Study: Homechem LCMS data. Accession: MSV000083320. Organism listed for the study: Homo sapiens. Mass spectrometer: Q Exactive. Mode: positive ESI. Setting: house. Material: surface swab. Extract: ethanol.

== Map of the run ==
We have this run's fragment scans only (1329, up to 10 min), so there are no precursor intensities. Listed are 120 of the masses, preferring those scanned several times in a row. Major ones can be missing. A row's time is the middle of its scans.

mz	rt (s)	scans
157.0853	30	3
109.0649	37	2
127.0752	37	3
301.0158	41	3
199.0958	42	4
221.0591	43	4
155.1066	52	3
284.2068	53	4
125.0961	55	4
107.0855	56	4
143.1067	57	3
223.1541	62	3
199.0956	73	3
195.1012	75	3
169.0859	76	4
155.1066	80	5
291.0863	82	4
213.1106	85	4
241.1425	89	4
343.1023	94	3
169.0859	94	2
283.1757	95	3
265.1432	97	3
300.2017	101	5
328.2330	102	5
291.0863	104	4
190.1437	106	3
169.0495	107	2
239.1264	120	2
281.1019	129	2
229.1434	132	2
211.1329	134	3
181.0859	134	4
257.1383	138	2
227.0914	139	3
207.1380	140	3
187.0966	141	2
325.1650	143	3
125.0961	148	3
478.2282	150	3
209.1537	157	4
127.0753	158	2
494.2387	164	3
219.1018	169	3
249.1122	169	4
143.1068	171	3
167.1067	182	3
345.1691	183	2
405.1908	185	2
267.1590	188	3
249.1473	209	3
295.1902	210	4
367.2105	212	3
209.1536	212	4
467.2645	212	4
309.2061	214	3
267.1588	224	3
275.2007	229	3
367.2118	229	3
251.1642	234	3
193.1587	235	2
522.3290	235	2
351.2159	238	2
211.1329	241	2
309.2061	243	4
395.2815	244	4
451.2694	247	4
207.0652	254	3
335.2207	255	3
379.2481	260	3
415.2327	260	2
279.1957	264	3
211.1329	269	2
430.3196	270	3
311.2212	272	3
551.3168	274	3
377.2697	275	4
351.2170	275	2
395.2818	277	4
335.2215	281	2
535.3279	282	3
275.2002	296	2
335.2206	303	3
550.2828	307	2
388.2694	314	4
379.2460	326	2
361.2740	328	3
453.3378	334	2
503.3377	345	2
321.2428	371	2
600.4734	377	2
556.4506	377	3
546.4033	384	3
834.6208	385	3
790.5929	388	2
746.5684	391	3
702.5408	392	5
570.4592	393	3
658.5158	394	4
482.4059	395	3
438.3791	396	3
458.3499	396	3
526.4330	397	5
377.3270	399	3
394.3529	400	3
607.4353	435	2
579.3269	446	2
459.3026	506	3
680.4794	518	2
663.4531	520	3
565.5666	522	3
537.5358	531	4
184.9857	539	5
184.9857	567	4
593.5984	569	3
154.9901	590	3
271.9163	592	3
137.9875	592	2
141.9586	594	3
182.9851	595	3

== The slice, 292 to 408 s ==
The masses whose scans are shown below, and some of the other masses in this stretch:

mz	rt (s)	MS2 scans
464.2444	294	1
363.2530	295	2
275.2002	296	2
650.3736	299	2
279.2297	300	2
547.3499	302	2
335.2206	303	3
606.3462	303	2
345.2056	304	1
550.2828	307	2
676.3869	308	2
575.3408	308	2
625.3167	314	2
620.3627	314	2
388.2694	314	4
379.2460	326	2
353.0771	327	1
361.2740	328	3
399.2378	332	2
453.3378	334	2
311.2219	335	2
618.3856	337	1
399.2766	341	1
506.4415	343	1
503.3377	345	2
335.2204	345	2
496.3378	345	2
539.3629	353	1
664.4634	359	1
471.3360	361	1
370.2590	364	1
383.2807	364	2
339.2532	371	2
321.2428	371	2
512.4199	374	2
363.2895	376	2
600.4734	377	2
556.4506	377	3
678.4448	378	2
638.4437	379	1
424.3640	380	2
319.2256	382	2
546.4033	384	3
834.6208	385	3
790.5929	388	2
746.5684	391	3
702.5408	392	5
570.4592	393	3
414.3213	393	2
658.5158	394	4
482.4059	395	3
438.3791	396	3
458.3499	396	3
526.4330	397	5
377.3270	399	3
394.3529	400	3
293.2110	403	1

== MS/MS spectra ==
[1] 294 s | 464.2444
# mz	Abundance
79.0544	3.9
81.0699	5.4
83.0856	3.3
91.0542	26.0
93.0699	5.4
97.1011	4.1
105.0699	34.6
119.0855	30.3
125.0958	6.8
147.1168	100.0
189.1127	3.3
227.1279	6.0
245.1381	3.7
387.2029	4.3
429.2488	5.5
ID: Tentative formulas, best first: C28H34NO5+, score 0.19. Fragments with one fitting formula: 147.1168 C11H15+, 125.0958 C8H13O+, 119.0855 C9H11+, 105.0699 C8H9+, 93.0699 C7H9+, 91.0542 C7H7+, 81.0699 C6H9+. Commonly read as 91.0542 (benzyl or tropylium), though other structures fit.

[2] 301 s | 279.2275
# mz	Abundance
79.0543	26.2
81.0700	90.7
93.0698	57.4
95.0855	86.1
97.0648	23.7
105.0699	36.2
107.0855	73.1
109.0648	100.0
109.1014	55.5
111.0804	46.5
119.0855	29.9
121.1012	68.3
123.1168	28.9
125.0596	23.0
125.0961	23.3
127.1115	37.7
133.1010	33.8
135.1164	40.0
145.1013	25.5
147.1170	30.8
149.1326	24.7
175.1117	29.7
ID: Tentative formulas, best first: C13H31N2O4+, score 0.24. Fragments with one fitting formula: 127.1115 C8H15O+, 79.0543 C6H7+.

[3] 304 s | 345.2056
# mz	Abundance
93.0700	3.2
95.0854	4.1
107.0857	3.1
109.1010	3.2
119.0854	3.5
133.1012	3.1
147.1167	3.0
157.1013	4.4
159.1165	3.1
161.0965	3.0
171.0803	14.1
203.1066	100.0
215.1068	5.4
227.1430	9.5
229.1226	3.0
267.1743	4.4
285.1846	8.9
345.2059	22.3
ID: Ion C21H29O4+, likely [M+H]+ of C21H28O4; structure open.
Structure candidates for C21H28O4 [M+H]+, most likely first: Methyl 15-hydroxy-7-oxodehydroabietate, COC(=O)C1(C)CCCC2(C)c3ccc(C(C)(C)O)cc3C(=O)CC12, p=28%; COC(=O)C1(C)CCCC2(C)c3cc(OC)c(C(C)=O)cc3CCC12, p=10%; not listed, p=62%
Assigned peaks: m/z 95.0854 C7H11+; m/z 157.1013 C12H13+; m/z 171.0803 C12H11O+; m/z 203.1066 C13H15O2+; m/z 215.1068 C14H15O2+; m/z 227.1430 C16H19O+; m/z 267.1743 C19H23O+; m/z 285.1846 C19H25O2+; m/z 345.2059 C21H29O4+ precursor

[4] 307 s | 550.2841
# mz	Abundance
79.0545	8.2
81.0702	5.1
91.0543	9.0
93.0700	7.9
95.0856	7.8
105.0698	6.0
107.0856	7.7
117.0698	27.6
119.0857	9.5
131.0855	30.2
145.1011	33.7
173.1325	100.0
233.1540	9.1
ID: Ion C25H44NO12+, likely [M+NH4]+ of C25H40O12; structure open.
Assigned peaks: m/z 79.0545 C6H7+; m/z 81.0702 C6H9+; m/z 91.0543 C7H7+; m/z 93.0700 C7H9+; m/z 95.0856 C7H11+; m/z 105.0698 C8H9+; m/z 107.0856 C8H11+; m/z 117.0698 C9H9+; m/z 119.0857 C9H11+; m/z 131.0855 C10H11+; m/z 145.1011 C11H13+; m/z 173.1325 C13H17+; m/z 233.1540 C15H21O2+

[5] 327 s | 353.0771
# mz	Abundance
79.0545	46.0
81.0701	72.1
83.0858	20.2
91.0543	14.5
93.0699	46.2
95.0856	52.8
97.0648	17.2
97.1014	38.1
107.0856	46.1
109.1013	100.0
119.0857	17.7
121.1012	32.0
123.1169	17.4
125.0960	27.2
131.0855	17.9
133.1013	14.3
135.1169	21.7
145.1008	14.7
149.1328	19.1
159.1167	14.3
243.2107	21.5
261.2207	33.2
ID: Fragments with one fitting formula: 159.1167 C12H15+, 149.1328 C11H17+, 145.1008 C11H13+, 135.1169 C10H15+, 133.1013 C10H13+, 131.0855 C10H11+, 125.0960 C8H13O+, 123.1169 C9H15+, 121.1012 C9H13+, 119.0857 C9H11+, 109.1013 C8H13+, 107.0856 C8H11+, 97.1014 C7H13+, 97.0648 C6H9O+, 95.0856 C7H11+, 93.0699 C7H9+, 91.0543 C7H7+, 83.0858 C6H11+, 81.0701 C6H9+, 79.0545 C6H7+.

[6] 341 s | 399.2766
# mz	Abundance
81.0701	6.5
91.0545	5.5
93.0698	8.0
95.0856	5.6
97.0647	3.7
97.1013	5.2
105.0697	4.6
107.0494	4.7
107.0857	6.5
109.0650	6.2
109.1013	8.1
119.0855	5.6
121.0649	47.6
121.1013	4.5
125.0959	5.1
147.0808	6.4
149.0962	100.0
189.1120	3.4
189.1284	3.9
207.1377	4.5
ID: Fragments with one fitting formula: 149.0962 C10H13O+, 125.0959 C8H13O+, 121.0649 C8H9O+, 119.0855 C9H11+, 109.1013 C8H13+, 109.0650 C7H9O+, 107.0857 C8H11+, 97.1013 C7H13+, 95.0856 C7H11+, 93.0698 C7H9+, 91.0545 C7H7+, 81.0701 C6H9+.

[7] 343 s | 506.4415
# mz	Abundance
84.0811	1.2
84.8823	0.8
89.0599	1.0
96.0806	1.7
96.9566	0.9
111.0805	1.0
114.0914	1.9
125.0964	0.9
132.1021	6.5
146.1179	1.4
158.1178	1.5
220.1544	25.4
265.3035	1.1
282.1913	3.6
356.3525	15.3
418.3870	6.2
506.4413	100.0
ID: Tentative formulas, best first: C28H60NO6+, score 0.88. Assuming C28H60NO6+: peaks explained: 356.3525 C22H46NO2+, 282.1913 C12H28NO6+, 220.1544 C10H22NO4+, 158.1178 C8H16NO2+.

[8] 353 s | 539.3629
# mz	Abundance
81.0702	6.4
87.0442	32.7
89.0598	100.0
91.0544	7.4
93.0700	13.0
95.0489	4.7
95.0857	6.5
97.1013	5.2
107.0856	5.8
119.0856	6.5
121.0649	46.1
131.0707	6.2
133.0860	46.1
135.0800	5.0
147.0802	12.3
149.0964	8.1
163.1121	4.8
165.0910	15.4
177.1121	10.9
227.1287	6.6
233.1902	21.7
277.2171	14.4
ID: Fragments with one fitting formula: 165.0910 C10H13O2+, 149.0964 C10H13O+, 133.0860 C6H13O3+, 131.0707 C6H11O3+, 121.0649 C8H9O+, 119.0856 C9H11+, 107.0856 C8H11+, 97.1013 C7H13+, 95.0857 C7H11+, 93.0700 C7H9+, 91.0544 C7H7+, 89.0598 C4H9O2+, 87.0442 C4H7O2+, 81.0702 C6H9+. Commonly read as 133.0860 (polyethylene glycol unit), 89.0598 (polyethylene glycol unit), though other structures fit.

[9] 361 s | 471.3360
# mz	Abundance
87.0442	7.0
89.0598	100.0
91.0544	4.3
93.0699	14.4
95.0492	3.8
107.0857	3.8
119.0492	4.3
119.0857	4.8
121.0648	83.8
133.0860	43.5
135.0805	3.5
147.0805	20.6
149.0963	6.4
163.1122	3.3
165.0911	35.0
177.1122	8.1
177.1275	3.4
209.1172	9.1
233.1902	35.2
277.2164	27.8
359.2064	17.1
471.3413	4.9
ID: Fragments with one fitting formula: 165.0911 C10H13O2+, 149.0963 C10H13O+, 133.0860 C6H13O3+, 121.0648 C8H9O+, 93.0699 C7H9+, 89.0598 C4H9O2+, 87.0442 C4H7O2+. Commonly read as 133.0860 (polyethylene glycol unit), 89.0598 (polyethylene glycol unit), though other structures fit.

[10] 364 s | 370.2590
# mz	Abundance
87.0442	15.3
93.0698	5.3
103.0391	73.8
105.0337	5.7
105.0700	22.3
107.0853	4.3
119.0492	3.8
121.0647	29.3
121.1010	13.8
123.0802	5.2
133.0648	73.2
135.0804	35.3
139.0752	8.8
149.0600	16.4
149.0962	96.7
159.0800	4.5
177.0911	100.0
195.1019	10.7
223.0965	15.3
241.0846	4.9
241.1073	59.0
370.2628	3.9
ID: Ion C20H36NO5+, likely [M+NH4]+ of C20H32O5; structure open.
Structure candidates for C20H32O5 [M+NH4]+, most likely first: CC(C)(C)CC(C)(C)c1ccc(OCCOCCOCC(=O)O)cc1 (in silico), p=13%; CCCCCC(C)(C)c1ccc(OCCOCCOCC(=O)O)cc1, p=10%; 2-[2-[2-(4-octylphenoxy)ethoxy]ethoxy]acetic acid, CCCCCCCCc1ccc(OCCOCCOCC(=O)O)cc1, p=3%; not listed, p=74%
Assigned peaks: m/z 87.0442 C4H7O2+; m/z 93.0698 C7H9+; m/z 103.0391 C4H7O3+; m/z 105.0337 C7H5O+; m/z 105.0700 C8H9+; m/z 107.0853 C8H11+; m/z 121.0647 C8H9O+; m/z 121.1010 C9H13+; m/z 123.0802 C8H11O+; m/z 133.0648 C9H9O+; m/z 139.0752 C8H11O2+; m/z 149.0600 C9H9O2+; m/z 149.0962 C10H13O+; m/z 159.0800 C11H11O+; m/z 177.0911 C11H13O2+; m/z 195.1019 C11H15O3+; m/z 241.1073 C12H17O5+; m/z 370.2628 C20H36NO5+ precursor

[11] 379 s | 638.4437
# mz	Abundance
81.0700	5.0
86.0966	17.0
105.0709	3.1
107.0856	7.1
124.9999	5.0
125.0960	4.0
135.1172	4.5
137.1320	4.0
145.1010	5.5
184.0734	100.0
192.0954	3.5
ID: Fragments with one fitting formula: 145.1010 C11H13+, 107.0856 C8H11+, 86.0966 C5H12N+, 81.0700 C6H9+.

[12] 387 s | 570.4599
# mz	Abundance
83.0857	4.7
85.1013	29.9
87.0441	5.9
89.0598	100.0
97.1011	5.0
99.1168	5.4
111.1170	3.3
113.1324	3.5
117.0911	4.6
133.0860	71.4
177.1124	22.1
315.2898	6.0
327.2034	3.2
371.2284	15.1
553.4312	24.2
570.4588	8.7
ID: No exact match. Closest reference: Polidocanol, CCCCCCCCCCCCOCCOCCOCCOCCOCCOCCOCCOCCOCCO ([M+NH4]+ 600.4681), shifted by -30.0106 (-CH2O). Likely C29H60O9, observed as [M+NH4]+. The scaffold is a hypothesis.
Assigned peaks: m/z 83.0857 C6H11+; m/z 85.1013 C6H13+; m/z 87.0441 C4H7O2+; m/z 89.0598 C4H9O2+; m/z 97.1011 C7H13+; m/z 99.1168 C7H15+; m/z 111.1170 C8H15+; m/z 113.1324 C8H17+; m/z 117.0911 C6H13O2+; m/z 133.0860 C6H13O3+; m/z 177.1124 C8H17O4+; m/z 371.2284 C16H35O9+; m/z 553.4312 C29H61O9+; m/z 570.4588 C29H64NO9+ precursor

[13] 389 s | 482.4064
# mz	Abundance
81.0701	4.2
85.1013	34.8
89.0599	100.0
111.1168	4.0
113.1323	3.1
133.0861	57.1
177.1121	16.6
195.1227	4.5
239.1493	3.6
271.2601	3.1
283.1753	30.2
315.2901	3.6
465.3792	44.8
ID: Ion C25H56NO7+, likely [M+NH4]+ of C25H52O7; structure open.
Assigned peaks: m/z 81.0701 C6H9+; m/z 85.1013 C6H13+; m/z 111.1168 C8H15+; m/z 195.1227 C8H19O5+; m/z 283.1753 C12H27O7+; m/z 465.3792 C25H53O7+

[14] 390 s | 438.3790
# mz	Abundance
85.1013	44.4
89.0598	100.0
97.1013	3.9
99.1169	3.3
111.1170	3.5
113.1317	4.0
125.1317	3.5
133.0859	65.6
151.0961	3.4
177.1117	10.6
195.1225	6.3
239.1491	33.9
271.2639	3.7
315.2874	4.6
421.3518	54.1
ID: Ion C23H52NO6+, likely [M+NH4]+ of C23H48O6; structure open. Likely class: Organooxygen compounds.
Assigned peaks: m/z 85.1013 C6H13+; m/z 195.1225 C8H19O5+; m/z 239.1491 C10H23O6+; m/z 421.3518 C23H49O6+

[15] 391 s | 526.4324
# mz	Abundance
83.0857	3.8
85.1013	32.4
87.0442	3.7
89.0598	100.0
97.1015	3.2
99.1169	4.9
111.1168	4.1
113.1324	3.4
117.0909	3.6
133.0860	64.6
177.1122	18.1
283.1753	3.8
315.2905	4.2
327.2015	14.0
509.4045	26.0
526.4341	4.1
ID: Ion C27H60NO8+, likely [M+NH4]+ of C27H56O8; structure open. Likely class: Organooxygen compounds.
Structure candidates for C27H56O8 [M+NH4]+, most likely first: CCCCCCCCCCCCCOCCOCCOCCOCCOCCOCCOCCO, p=19%; CCCCCCCCCCCC(C)OCCOCCOCCOCCOCCOCCOCCO (in silico), p=10%; not listed, p=71%
Assigned peaks: m/z 85.1013 C6H13+; m/z 99.1169 C7H15+; m/z 111.1168 C8H15+; m/z 327.2015 C14H31O8+; m/z 509.4045 C27H57O8+; m/z 526.4341 C27H60NO8+ precursor

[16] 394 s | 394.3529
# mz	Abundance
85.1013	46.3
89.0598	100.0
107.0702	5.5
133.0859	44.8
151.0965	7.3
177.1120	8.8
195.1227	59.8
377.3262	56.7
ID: Ion C21H48NO5+, likely [M+NH4]+ of C21H44O5; structure open. Likely class: Organooxygen compounds.
Structure candidates for C21H44O5 [M+NH4]+, most likely first: 2-[2-[2-(2-tridecoxyethoxy)ethoxy]ethoxy]ethanol, CCCCCCCCCCCCCOCCOCCOCCOCCO, p=13%; 2-[2-[2-(2-tridecan-7-yloxyethoxy)ethoxy]ethoxy]ethanol, CCCCCCC(CCCCCC)OCCOCCOCCOCCO, p=6%; CCCCCCCCCCCC(C)OCCOCCOCCOCCO (in silico), p=4%; not listed, p=77%
Assigned peaks: m/z 85.1013 C6H13+; m/z 107.0702 C4H11O3+; m/z 151.0965 C6H15O4+; m/z 195.1227 C8H19O5+; m/z 377.3262 C21H45O5+

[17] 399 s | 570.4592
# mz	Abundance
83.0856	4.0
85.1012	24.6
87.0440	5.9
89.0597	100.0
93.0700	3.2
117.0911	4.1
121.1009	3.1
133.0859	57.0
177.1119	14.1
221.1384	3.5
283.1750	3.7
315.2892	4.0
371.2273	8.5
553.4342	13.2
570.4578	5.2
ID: Ion C29H64NO9+, likely [M+NH4]+ of C29H60O9; structure open. Likely class: Organooxygen compounds.
Assigned peaks: m/z 83.0856 C6H11+; m/z 85.1012 C6H13+; m/z 87.0440 C4H7O2+; m/z 89.0597 C4H9O2+; m/z 117.0911 C6H13O2+; m/z 133.0859 C6H13O3+; m/z 177.1119 C8H17O4+; m/z 371.2273 C16H35O9+; m/z 570.4578 C29H64NO9+ precursor

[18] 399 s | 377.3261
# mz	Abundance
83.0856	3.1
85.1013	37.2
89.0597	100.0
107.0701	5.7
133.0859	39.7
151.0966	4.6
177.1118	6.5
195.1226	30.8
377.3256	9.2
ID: Appears at about the same time as scan 16, and the two masses fit one molecule, C21H44O5, as [M+NH4]+ there and [M+H]+ here. So this ion is probably C21H45O5+.
Assigned peaks: m/z 85.1013 C6H13+; m/z 107.0701 C4H11O3+; m/z 151.0966 C6H15O4+; m/z 195.1226 C8H19O5+; m/z 377.3256 C21H45O5+ precursor

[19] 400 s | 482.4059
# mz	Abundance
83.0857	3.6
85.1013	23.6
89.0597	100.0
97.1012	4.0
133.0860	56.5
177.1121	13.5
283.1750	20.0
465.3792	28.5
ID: Ion C25H56NO7+, likely [M+NH4]+ of C25H52O7; structure open. Likely class: Organooxygen compounds.
Assigned peaks: m/z 85.1013 C6H13+; m/z 283.1750 C12H27O7+; m/z 465.3792 C25H53O7+

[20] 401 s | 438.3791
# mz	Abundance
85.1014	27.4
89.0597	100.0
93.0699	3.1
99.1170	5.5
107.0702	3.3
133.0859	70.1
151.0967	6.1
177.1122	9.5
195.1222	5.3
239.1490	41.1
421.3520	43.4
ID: Ion C23H52NO6+, likely [M+NH4]+ of C23H48O6; structure open.
Assigned peaks: m/z 85.1014 C6H13+; m/z 99.1170 C7H15+; m/z 151.0967 C6H15O4+; m/z 195.1222 C8H19O5+; m/z 239.1490 C10H23O6+; m/z 421.3520 C23H49O6+

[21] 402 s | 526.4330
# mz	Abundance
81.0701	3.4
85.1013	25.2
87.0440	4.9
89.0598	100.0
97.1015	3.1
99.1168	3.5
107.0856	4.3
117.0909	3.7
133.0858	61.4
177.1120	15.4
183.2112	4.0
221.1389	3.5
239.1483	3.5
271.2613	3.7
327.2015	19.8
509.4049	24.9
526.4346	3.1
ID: Ion C27H60NO8+, likely [M+NH4]+ of C27H56O8; structure open.
Structure candidates for C27H56O8 [M+NH4]+, most likely first: CCCCCCCCCCCCCOCCOCCOCCOCCOCCOCCOCCO, p=19%; CCCCCCCCCCCC(C)OCCOCCOCCOCCOCCOCCOCCO (in silico), p=10%; not listed, p=71%
Assigned peaks: m/z 85.1013 C6H13+; m/z 87.0440 C4H7O2+; m/z 107.0856 C8H11+; m/z 183.2112 C13H27+; m/z 327.2015 C14H31O8+; m/z 509.4049 C27H57O8+; m/z 526.4346 C27H60NO8+ precursor

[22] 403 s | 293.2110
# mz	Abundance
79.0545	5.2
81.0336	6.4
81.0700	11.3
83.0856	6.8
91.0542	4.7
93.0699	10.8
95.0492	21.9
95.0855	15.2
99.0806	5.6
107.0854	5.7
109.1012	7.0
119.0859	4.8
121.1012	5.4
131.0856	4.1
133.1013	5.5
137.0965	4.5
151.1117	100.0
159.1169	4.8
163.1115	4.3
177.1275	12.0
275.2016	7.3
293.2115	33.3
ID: Composition C18H29O3+; not identified further.
Assigned peaks: m/z 79.0545 C6H7+; m/z 81.0336 C5H5O+; m/z 81.0700 C6H9+; m/z 83.0856 C6H11+; m/z 91.0542 C7H7+; m/z 93.0699 C7H9+; m/z 95.0492 C6H7O+; m/z 95.0855 C7H11+; m/z 99.0806 C6H11O+; m/z 107.0854 C8H11+; m/z 109.1012 C8H13+; m/z 119.0859 C9H11+; m/z 121.1012 C9H13+; m/z 131.0856 C10H11+; m/z 133.1013 C10H13+; m/z 137.0965 C9H13O+; m/z 151.1117 C10H15O+; m/z 159.1169 C12H15+; m/z 163.1115 C11H15O+; m/z 177.1275 C12H17O+; m/z 293.2115 C18H29O3+ precursor

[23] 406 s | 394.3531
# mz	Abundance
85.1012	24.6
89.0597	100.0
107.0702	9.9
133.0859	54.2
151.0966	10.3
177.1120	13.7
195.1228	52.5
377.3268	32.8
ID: Ion C21H48NO5+, likely [M+NH4]+ of C21H44O5; structure open. Likely class: Organooxygen compounds.
Structure candidates for C21H44O5 [M+NH4]+, most likely first: 2-[2-[2-(2-tridecoxyethoxy)ethoxy]ethoxy]ethanol, CCCCCCCCCCCCCOCCOCCOCCOCCO, p=13%; 2-[2-[2-(2-tridecan-7-yloxyethoxy)ethoxy]ethoxy]ethanol, CCCCCCC(CCCCCC)OCCOCCOCCOCCO, p=6%; CCCCCCCCCCCC(C)OCCOCCOCCOCCO (in silico), p=4%; not listed, p=77%
Assigned peaks: m/z 85.1012 C6H13+; m/z 107.0702 C4H11O3+; m/z 151.0966 C6H15O4+; m/z 195.1228 C8H19O5+; m/z 377.3268 C21H45O5+

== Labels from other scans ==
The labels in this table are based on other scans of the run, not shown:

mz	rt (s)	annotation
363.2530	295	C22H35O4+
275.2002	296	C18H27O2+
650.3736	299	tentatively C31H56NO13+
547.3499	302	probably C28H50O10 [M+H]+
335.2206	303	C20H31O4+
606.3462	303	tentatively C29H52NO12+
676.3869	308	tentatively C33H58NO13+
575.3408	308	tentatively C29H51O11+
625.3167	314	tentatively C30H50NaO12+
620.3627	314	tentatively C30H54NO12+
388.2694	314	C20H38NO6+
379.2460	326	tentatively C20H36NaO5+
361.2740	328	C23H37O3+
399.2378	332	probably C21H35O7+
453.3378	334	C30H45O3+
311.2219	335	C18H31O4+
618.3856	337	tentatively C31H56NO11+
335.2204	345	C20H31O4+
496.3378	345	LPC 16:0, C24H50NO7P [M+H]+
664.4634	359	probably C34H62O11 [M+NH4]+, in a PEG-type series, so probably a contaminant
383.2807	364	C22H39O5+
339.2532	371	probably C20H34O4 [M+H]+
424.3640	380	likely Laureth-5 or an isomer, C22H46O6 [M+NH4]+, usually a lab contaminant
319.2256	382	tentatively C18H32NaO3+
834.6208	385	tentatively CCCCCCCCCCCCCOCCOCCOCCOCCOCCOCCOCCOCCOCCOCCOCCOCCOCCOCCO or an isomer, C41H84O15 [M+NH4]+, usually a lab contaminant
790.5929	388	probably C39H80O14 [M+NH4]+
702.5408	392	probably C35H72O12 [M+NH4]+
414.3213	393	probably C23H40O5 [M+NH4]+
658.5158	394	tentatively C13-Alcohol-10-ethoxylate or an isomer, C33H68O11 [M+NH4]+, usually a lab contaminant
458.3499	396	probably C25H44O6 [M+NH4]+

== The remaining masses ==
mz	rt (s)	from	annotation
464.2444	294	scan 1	unknown
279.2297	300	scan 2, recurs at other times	unknown (perhaps background, or a peak's tail)
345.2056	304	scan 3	probably C21H28O4 [M+H]+
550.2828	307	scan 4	probably C25H40O12 [M+NH4]+
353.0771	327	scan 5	unknown
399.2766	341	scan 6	unknown
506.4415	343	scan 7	unknown
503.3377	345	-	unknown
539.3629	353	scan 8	unknown
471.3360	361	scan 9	unknown
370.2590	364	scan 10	probably C20H32O5 [M+NH4]+, in a PEG-type series, so probably a contaminant
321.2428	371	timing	probably [M+H-H2O]+ of the molecule that gives 339.2532 (C20H34O4)
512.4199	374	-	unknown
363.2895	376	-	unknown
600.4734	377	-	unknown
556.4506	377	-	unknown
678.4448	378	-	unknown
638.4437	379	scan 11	unknown
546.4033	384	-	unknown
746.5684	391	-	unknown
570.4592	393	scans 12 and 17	probably C29H60O9 [M+NH4]+, in a PEG-type series, so probably a contaminant
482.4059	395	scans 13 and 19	probably C25H52O7 [M+NH4]+, in a PEG-type series, so probably a contaminant
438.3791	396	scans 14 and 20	probably C23H48O6 [M+NH4]+, in a PEG-type series, so probably a contaminant
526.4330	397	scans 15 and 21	probably C27H56O8 [M+NH4]+, in a PEG-type series, so probably a contaminant
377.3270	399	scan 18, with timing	probably [M+H]+ of the molecule that gives 394.3529 (C21H44O5), in a PEG-type series, so probably a contaminant
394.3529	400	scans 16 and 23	probably C21H44O5 [M+NH4]+, in a PEG-type series, so probably a contaminant
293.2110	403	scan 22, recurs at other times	C18H29O3+ (perhaps background, or a peak's tail)

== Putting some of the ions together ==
- At 371 s, 2 masses probably come from one molecule, C20H34O4: 339.2532 [M+H]+ and 321.2428 [M+H-H2O]+.
- At 400 s, 2 masses probably come from one molecule, C21H44O5, in a PEG-type series, so probably a contaminant: 394.3529 [M+NH4]+ and 377.3270 [M+H]+.